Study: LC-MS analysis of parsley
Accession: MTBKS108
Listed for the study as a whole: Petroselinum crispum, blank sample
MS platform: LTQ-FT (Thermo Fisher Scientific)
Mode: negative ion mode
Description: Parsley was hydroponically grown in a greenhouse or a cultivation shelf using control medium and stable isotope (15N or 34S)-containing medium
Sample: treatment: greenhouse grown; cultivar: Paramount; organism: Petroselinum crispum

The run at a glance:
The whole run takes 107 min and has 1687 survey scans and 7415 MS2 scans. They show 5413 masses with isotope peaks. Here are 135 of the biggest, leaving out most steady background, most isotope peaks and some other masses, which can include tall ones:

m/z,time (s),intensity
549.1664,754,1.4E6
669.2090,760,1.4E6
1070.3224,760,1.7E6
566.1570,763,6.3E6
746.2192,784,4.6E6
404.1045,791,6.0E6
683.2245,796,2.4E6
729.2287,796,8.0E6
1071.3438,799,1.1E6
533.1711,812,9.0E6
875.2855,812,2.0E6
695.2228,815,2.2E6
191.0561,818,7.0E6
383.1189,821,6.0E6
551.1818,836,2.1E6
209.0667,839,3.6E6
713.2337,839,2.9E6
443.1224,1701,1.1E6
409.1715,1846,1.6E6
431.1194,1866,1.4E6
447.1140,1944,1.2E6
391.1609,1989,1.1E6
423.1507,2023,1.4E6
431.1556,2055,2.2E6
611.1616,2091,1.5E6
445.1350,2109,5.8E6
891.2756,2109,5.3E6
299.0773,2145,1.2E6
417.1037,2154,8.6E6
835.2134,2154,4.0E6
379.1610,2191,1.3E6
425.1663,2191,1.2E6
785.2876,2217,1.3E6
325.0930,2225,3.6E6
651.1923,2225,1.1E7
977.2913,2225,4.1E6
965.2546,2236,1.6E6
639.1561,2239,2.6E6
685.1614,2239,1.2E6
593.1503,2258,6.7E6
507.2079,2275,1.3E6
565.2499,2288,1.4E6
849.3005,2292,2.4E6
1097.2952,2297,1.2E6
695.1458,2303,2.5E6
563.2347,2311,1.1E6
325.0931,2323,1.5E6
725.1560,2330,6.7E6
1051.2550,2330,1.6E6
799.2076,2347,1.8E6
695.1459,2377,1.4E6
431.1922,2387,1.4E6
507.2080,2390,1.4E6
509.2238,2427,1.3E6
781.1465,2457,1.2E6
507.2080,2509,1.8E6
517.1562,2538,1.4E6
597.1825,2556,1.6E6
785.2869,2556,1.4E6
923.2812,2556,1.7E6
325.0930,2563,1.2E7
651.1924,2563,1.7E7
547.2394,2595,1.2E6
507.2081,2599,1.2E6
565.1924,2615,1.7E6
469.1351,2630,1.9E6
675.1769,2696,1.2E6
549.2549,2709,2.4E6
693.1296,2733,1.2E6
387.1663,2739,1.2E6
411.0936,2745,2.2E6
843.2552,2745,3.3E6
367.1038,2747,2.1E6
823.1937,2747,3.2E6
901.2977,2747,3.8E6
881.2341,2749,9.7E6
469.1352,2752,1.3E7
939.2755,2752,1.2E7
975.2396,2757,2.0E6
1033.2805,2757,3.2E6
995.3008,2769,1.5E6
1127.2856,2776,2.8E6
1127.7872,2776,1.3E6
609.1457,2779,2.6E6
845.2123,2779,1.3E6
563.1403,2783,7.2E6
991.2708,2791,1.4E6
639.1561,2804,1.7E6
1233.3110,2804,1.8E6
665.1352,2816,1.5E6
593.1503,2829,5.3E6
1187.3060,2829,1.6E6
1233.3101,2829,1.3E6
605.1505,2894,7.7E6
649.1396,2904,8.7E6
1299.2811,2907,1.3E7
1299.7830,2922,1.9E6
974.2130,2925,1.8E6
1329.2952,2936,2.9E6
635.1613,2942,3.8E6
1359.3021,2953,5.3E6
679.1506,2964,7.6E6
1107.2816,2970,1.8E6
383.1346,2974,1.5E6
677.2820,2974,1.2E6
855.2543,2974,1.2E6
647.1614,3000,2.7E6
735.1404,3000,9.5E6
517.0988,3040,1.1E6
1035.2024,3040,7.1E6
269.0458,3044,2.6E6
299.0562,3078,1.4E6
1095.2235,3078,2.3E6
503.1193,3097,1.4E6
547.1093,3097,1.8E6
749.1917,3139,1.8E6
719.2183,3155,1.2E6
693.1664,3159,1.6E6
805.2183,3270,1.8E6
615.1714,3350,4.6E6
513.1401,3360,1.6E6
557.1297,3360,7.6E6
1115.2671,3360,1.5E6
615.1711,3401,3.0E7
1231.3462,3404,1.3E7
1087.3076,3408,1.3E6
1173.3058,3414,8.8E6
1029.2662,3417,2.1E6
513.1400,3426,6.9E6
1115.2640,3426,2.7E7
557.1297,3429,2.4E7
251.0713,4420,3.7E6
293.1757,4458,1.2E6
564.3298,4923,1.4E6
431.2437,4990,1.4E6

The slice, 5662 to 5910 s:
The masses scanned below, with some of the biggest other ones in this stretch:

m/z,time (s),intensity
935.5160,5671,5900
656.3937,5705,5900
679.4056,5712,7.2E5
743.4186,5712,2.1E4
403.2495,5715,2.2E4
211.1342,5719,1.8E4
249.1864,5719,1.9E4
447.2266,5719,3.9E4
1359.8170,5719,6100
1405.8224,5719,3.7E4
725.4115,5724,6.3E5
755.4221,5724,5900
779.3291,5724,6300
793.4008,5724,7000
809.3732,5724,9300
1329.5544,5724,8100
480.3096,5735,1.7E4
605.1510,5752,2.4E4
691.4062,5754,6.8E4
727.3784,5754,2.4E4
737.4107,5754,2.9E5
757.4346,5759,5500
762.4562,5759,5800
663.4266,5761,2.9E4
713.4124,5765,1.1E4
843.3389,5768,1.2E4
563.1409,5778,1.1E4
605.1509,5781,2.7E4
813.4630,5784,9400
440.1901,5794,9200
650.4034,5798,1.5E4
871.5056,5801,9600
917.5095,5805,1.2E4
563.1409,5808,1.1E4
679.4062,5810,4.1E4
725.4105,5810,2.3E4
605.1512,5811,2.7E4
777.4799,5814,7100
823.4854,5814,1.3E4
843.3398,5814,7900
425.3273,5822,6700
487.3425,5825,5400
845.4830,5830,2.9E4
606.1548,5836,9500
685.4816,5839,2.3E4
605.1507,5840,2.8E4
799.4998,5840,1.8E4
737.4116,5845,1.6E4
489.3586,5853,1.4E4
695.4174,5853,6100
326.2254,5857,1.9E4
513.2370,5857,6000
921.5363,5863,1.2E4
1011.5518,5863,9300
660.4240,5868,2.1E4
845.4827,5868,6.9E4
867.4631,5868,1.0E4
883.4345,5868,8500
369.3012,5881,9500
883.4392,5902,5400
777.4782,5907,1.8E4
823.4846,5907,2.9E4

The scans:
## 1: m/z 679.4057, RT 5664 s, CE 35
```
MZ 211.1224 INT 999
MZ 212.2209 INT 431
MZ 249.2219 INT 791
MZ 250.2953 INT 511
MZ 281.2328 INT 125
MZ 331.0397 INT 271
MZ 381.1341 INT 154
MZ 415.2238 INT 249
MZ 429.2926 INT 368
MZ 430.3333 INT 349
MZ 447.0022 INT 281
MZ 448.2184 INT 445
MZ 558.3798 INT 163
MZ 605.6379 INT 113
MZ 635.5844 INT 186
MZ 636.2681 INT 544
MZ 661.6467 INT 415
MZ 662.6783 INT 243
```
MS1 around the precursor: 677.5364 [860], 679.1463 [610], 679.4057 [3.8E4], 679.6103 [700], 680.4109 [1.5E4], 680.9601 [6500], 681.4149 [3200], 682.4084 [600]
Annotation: Ion formula probably C37H59O11-. This ion alone may not settle the call. Some main peaks are unassigned, so the spectrum may be mixed.

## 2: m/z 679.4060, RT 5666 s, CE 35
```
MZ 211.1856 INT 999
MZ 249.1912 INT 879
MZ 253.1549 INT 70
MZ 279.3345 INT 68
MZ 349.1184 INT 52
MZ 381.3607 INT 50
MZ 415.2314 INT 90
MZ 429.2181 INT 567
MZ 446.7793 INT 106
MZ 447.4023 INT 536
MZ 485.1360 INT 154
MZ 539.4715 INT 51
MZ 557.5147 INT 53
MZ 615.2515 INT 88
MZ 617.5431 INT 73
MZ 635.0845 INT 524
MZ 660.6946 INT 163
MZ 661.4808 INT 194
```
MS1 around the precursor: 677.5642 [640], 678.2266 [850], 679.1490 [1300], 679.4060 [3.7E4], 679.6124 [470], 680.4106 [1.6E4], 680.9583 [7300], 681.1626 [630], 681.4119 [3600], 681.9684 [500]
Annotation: Ion formula probably C37H59O11-. This ion alone may not settle the call. Some main peaks are unassigned, so the spectrum may be mixed.

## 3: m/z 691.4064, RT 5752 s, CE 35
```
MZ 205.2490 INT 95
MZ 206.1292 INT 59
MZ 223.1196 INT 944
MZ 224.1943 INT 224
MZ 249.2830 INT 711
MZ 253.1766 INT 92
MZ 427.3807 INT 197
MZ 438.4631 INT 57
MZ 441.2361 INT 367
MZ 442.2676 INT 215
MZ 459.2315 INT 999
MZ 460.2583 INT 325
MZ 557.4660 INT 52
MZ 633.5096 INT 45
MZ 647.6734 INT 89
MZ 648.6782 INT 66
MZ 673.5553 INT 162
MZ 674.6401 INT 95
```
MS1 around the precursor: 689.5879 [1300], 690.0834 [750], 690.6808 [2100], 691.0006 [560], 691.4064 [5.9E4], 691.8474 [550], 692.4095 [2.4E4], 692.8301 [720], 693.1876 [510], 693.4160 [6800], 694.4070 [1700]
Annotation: Ion formula probably C38H59O11-. A better scan would help confirm this. Some main peaks are unassigned, so the spectrum may be mixed.

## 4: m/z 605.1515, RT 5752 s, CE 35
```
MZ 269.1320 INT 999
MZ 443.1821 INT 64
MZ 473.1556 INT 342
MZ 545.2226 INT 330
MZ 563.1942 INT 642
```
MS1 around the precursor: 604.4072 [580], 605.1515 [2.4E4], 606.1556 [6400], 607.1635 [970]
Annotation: Ion formula probably C28H29O15-. A better scan would help confirm this. Some main peaks are unassigned, so the spectrum may be mixed.

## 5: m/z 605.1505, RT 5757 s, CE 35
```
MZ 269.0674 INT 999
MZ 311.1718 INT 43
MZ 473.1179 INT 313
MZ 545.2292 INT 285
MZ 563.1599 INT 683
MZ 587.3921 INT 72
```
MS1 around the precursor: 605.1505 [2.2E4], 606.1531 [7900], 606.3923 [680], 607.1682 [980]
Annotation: Ion formula probably C28H29O15-. A better scan would help confirm this. Some main peaks are unassigned, so the spectrum may be mixed.

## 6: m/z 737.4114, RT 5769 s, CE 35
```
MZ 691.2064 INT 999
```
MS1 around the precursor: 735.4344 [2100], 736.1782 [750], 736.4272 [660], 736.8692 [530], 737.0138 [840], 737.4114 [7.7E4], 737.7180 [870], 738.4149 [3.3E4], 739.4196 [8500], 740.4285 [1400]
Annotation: Ion formula probably C39H61O13-. This ion alone may not settle the call. Some main peaks are unassigned, so the spectrum may be mixed.

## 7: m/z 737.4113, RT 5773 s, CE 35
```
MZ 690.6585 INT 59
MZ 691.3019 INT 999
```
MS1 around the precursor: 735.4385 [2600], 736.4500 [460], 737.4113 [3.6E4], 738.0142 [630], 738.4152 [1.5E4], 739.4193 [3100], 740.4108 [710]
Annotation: Ion formula probably C39H61O13-. This ion alone may not settle the call. Some main peaks are unassigned, so the spectrum may be mixed.

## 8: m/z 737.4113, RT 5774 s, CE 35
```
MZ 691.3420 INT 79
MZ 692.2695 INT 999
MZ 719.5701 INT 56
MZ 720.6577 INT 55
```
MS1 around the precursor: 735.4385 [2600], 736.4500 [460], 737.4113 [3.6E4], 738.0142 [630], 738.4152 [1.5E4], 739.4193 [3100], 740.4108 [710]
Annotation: Ion formula probably C39H61O13-. This ion alone may not settle the call. Some main peaks are unassigned, so the spectrum may be mixed.

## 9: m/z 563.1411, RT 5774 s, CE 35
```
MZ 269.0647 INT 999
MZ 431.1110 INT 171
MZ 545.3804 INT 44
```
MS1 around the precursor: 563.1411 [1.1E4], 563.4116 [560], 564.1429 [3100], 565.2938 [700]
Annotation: Ion formula probably C26H27O14-. A better scan would help confirm this.

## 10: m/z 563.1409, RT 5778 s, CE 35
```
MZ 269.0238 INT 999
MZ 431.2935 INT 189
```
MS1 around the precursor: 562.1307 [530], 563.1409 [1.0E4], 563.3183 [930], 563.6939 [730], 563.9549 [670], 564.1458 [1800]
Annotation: Ion formula probably C26H27O14-. A better scan would help confirm this. (p = 0.73)

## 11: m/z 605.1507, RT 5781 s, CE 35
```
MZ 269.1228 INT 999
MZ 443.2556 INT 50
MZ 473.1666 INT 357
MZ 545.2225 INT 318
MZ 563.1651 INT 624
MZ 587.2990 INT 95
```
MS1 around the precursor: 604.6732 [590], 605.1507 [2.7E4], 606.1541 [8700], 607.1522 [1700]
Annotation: Ion formula probably C28H29O15-. A better scan would help confirm this. Some main peaks are unassigned, so the spectrum may be mixed.

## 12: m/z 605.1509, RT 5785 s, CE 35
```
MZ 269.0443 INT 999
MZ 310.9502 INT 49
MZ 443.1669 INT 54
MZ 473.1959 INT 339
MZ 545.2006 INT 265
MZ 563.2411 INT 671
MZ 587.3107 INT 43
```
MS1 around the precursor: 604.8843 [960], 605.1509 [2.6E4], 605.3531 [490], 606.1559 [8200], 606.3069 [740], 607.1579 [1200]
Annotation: Ion formula probably C28H29O15-. A better scan would help confirm this. Some main peaks are unassigned, so the spectrum may be mixed.

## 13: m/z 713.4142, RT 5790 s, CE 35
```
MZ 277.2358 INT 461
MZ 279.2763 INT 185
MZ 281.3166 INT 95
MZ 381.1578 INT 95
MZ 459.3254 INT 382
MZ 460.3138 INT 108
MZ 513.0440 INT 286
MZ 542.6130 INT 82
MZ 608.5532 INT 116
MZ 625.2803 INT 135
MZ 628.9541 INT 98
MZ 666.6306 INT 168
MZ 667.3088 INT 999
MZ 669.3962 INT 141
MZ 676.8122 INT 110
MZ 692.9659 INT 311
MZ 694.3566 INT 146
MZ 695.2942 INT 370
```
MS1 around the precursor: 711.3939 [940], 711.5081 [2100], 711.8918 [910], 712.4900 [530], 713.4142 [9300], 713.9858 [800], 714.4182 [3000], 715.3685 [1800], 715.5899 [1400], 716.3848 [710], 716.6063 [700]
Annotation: Ion formula probably C37H61O13-. A better scan would help confirm this. Some main peaks are unassigned, so the spectrum may be mixed.

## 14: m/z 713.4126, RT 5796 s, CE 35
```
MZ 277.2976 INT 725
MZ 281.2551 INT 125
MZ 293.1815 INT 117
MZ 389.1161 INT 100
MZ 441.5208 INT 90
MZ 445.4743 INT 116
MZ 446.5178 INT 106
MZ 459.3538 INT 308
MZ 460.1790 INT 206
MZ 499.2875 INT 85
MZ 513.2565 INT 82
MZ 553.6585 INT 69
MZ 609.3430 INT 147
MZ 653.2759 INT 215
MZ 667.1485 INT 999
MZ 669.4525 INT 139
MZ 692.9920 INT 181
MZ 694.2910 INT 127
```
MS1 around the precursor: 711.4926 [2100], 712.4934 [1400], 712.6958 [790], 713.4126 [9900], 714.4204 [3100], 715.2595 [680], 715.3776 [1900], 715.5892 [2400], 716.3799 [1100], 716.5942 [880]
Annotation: Ion formula probably C37H61O13-. A better scan would help confirm this. Some main peaks are unassigned, so the spectrum may be mixed.

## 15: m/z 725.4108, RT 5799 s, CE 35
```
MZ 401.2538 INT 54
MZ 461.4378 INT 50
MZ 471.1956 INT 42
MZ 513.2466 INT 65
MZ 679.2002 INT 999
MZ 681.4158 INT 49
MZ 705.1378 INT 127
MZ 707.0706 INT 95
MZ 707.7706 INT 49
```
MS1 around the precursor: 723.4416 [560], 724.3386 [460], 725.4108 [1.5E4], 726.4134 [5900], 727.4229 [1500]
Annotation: Ion formula probably C38H61O13-. Some main peaks are unassigned, so the spectrum may be mixed.

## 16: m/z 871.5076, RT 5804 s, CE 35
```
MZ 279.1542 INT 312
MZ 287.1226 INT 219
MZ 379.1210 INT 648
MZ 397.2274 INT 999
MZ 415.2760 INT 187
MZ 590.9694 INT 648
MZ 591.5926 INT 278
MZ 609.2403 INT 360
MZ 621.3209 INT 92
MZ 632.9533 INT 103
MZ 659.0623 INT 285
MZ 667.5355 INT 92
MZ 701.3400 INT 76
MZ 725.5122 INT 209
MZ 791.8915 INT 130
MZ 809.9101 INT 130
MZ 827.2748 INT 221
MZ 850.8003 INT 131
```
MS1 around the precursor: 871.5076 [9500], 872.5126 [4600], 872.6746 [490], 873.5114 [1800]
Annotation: Ion formula probably C45H75O16-. A better scan would help confirm this. Some main peaks are unassigned, so the spectrum may be mixed.

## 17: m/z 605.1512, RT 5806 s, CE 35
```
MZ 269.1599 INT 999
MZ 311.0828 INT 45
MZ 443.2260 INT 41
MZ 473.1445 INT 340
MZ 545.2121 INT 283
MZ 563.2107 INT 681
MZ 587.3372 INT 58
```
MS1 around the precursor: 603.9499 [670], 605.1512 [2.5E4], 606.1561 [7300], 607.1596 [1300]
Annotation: Ion formula probably C28H29O15-. A better scan would help confirm this.

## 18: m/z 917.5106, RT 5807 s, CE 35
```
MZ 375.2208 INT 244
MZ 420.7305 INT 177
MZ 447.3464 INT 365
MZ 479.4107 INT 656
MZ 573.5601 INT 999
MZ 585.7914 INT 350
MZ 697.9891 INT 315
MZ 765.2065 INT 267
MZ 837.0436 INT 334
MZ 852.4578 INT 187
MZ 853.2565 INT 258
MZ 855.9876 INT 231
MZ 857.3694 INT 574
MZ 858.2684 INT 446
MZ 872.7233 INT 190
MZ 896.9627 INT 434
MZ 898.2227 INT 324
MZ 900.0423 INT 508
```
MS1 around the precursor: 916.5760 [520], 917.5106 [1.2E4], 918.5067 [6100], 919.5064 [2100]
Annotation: Ion formula probably C46H77O18-. Some main peaks are unassigned, so the spectrum may be mixed.

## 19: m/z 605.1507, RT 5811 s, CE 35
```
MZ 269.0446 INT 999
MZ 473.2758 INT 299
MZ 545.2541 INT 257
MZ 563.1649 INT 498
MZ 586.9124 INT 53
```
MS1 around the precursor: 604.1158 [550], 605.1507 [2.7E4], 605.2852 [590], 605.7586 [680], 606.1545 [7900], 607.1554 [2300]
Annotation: Ion formula probably C28H29O15-. Some main peaks are unassigned, so the spectrum may be mixed.

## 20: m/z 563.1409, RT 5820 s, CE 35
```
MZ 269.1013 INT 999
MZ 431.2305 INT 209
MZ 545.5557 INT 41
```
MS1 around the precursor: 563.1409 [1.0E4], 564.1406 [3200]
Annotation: The ion is C26H27O14-. A better scan would help confirm this.

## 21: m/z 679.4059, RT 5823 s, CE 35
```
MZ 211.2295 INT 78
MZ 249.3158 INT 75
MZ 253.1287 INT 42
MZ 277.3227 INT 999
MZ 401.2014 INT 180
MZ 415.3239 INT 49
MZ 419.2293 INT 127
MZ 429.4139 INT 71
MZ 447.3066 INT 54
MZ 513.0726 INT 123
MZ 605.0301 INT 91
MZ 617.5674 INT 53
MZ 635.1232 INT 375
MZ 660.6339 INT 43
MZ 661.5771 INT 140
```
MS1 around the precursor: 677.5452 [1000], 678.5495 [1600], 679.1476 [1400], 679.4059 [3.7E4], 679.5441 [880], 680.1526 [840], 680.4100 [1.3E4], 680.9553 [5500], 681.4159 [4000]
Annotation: Ion formula probably C37H59O11-. Some main peaks are unassigned, so the spectrum may be mixed.

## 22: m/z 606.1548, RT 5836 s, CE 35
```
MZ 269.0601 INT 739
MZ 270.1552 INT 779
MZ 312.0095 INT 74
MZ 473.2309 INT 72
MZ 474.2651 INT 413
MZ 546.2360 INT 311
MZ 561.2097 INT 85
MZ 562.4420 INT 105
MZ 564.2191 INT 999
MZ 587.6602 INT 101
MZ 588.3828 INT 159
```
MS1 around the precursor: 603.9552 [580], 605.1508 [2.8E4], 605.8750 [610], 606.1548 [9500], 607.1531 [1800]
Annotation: Ion formula probably C28H29O15-. What was isolated is the M+1 isotope of that ion.

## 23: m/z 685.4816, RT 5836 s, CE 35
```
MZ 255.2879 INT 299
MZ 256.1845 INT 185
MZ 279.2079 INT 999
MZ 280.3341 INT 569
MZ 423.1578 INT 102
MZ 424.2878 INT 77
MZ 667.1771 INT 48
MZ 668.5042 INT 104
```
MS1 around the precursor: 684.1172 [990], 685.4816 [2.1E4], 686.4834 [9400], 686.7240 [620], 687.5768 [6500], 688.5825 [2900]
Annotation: The ion is C38H70O8P-. A better scan would help confirm this.

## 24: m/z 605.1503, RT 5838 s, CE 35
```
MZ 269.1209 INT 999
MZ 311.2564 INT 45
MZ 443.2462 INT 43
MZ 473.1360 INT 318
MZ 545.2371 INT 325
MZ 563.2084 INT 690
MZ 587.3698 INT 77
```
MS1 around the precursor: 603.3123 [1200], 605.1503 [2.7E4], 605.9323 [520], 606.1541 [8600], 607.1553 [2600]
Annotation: Ion formula probably C28H29O15-. A better scan would help confirm this. Some main peaks are unassigned, so the spectrum may be mixed.

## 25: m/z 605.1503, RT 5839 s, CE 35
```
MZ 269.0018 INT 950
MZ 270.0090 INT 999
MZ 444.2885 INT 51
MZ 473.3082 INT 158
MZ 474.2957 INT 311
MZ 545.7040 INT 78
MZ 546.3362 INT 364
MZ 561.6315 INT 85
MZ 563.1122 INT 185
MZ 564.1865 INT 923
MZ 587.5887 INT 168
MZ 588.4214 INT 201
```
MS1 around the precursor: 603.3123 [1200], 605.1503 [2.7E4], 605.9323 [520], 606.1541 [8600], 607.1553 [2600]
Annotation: Ion formula probably C28H29O15-. A better scan would help confirm this. Some main peaks are unassigned, so the spectrum may be mixed.

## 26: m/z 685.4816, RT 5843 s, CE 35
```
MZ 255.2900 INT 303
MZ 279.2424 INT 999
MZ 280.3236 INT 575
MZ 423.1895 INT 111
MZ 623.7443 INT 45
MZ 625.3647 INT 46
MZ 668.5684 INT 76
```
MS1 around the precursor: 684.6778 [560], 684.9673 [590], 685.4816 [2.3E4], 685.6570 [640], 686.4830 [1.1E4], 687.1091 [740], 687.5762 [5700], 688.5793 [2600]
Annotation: Ion formula probably C38H70O8P-. A better scan would help confirm this. Some main peaks are unassigned, so the spectrum may be mixed.

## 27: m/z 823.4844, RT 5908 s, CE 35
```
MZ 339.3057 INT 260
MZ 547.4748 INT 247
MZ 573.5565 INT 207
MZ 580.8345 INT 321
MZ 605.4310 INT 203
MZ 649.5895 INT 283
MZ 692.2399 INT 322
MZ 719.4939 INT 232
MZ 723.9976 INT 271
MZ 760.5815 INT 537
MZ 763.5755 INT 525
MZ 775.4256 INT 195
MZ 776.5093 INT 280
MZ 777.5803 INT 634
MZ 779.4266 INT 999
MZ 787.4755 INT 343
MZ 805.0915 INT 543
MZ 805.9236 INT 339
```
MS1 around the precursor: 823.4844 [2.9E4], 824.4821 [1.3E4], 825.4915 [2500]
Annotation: Ion formula probably C44H71O14-. Some main peaks are unassigned, so the spectrum may be mixed.

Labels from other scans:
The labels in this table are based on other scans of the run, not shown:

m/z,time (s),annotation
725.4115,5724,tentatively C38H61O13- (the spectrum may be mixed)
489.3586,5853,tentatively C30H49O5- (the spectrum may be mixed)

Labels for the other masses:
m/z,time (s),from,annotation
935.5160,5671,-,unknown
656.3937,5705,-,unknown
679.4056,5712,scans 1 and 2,tentatively C37H59O11- (the spectrum may be mixed)
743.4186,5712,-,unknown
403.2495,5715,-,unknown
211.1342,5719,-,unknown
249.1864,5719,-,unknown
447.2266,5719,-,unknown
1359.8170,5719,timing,probably [2M-H]- of the molecule that gives 725.4115 (tentatively C37H60O11)
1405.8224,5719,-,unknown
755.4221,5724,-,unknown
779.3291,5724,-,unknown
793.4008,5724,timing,probably [M+HCOO+HCOONa]- of the molecule that gives 725.4115 (tentatively C37H60O11)
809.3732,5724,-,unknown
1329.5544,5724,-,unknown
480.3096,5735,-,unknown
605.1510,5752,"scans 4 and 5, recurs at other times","tentatively C28H29O15- (the spectrum may be mixed) (perhaps background, or a peak's tail)"
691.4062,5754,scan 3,tentatively C38H59O11- (the spectrum may be mixed)
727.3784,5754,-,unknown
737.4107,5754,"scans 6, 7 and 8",tentatively C39H61O13- (the spectrum may be mixed)
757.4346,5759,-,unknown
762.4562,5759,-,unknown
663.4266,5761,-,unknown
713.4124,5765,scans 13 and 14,tentatively C37H61O13- (the spectrum may be mixed)
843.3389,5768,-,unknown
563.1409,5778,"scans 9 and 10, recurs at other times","tentatively C26H27O14- (perhaps background, or a peak's tail)"
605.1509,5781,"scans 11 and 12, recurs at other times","tentatively C28H29O15- (the spectrum may be mixed) (perhaps background, or a peak's tail)"
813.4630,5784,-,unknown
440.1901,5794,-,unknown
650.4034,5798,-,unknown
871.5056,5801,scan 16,tentatively C45H75O16- (the spectrum may be mixed)
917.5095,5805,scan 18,tentatively C46H77O18- (the spectrum may be mixed)
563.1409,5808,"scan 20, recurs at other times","probably C26H27O14- (perhaps background, or a peak's tail)"
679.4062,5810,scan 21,tentatively C37H59O11- (the spectrum may be mixed)
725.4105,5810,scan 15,tentatively C38H61O13- (the spectrum may be mixed)
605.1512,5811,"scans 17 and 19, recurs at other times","tentatively C28H29O15- (perhaps background, or a peak's tail)"
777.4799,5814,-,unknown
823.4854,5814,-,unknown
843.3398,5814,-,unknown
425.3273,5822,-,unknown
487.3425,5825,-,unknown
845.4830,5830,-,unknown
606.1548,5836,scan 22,perhaps an isotope peak of C28H29O15-
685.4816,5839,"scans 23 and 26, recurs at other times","probably C38H70O8P- (perhaps background, or a peak's tail)"
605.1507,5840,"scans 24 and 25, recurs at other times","tentatively C28H29O15- (the spectrum may be mixed) (perhaps background, or a peak's tail)"
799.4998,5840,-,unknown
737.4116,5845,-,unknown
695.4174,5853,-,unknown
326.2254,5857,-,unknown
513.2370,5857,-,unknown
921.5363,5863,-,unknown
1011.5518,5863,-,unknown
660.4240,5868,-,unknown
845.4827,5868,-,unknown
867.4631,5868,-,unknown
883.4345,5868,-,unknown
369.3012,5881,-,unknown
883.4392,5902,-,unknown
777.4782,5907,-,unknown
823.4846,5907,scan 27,tentatively C44H71O14- (the spectrum may be mixed)

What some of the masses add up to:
- At 5724 s, 3 masses probably come from one molecule, C37H60O11: 725.4115 [M+HCOO]-, 793.4008 [M+HCOO+HCOONa]- and 1359.8170 [2M-H]-.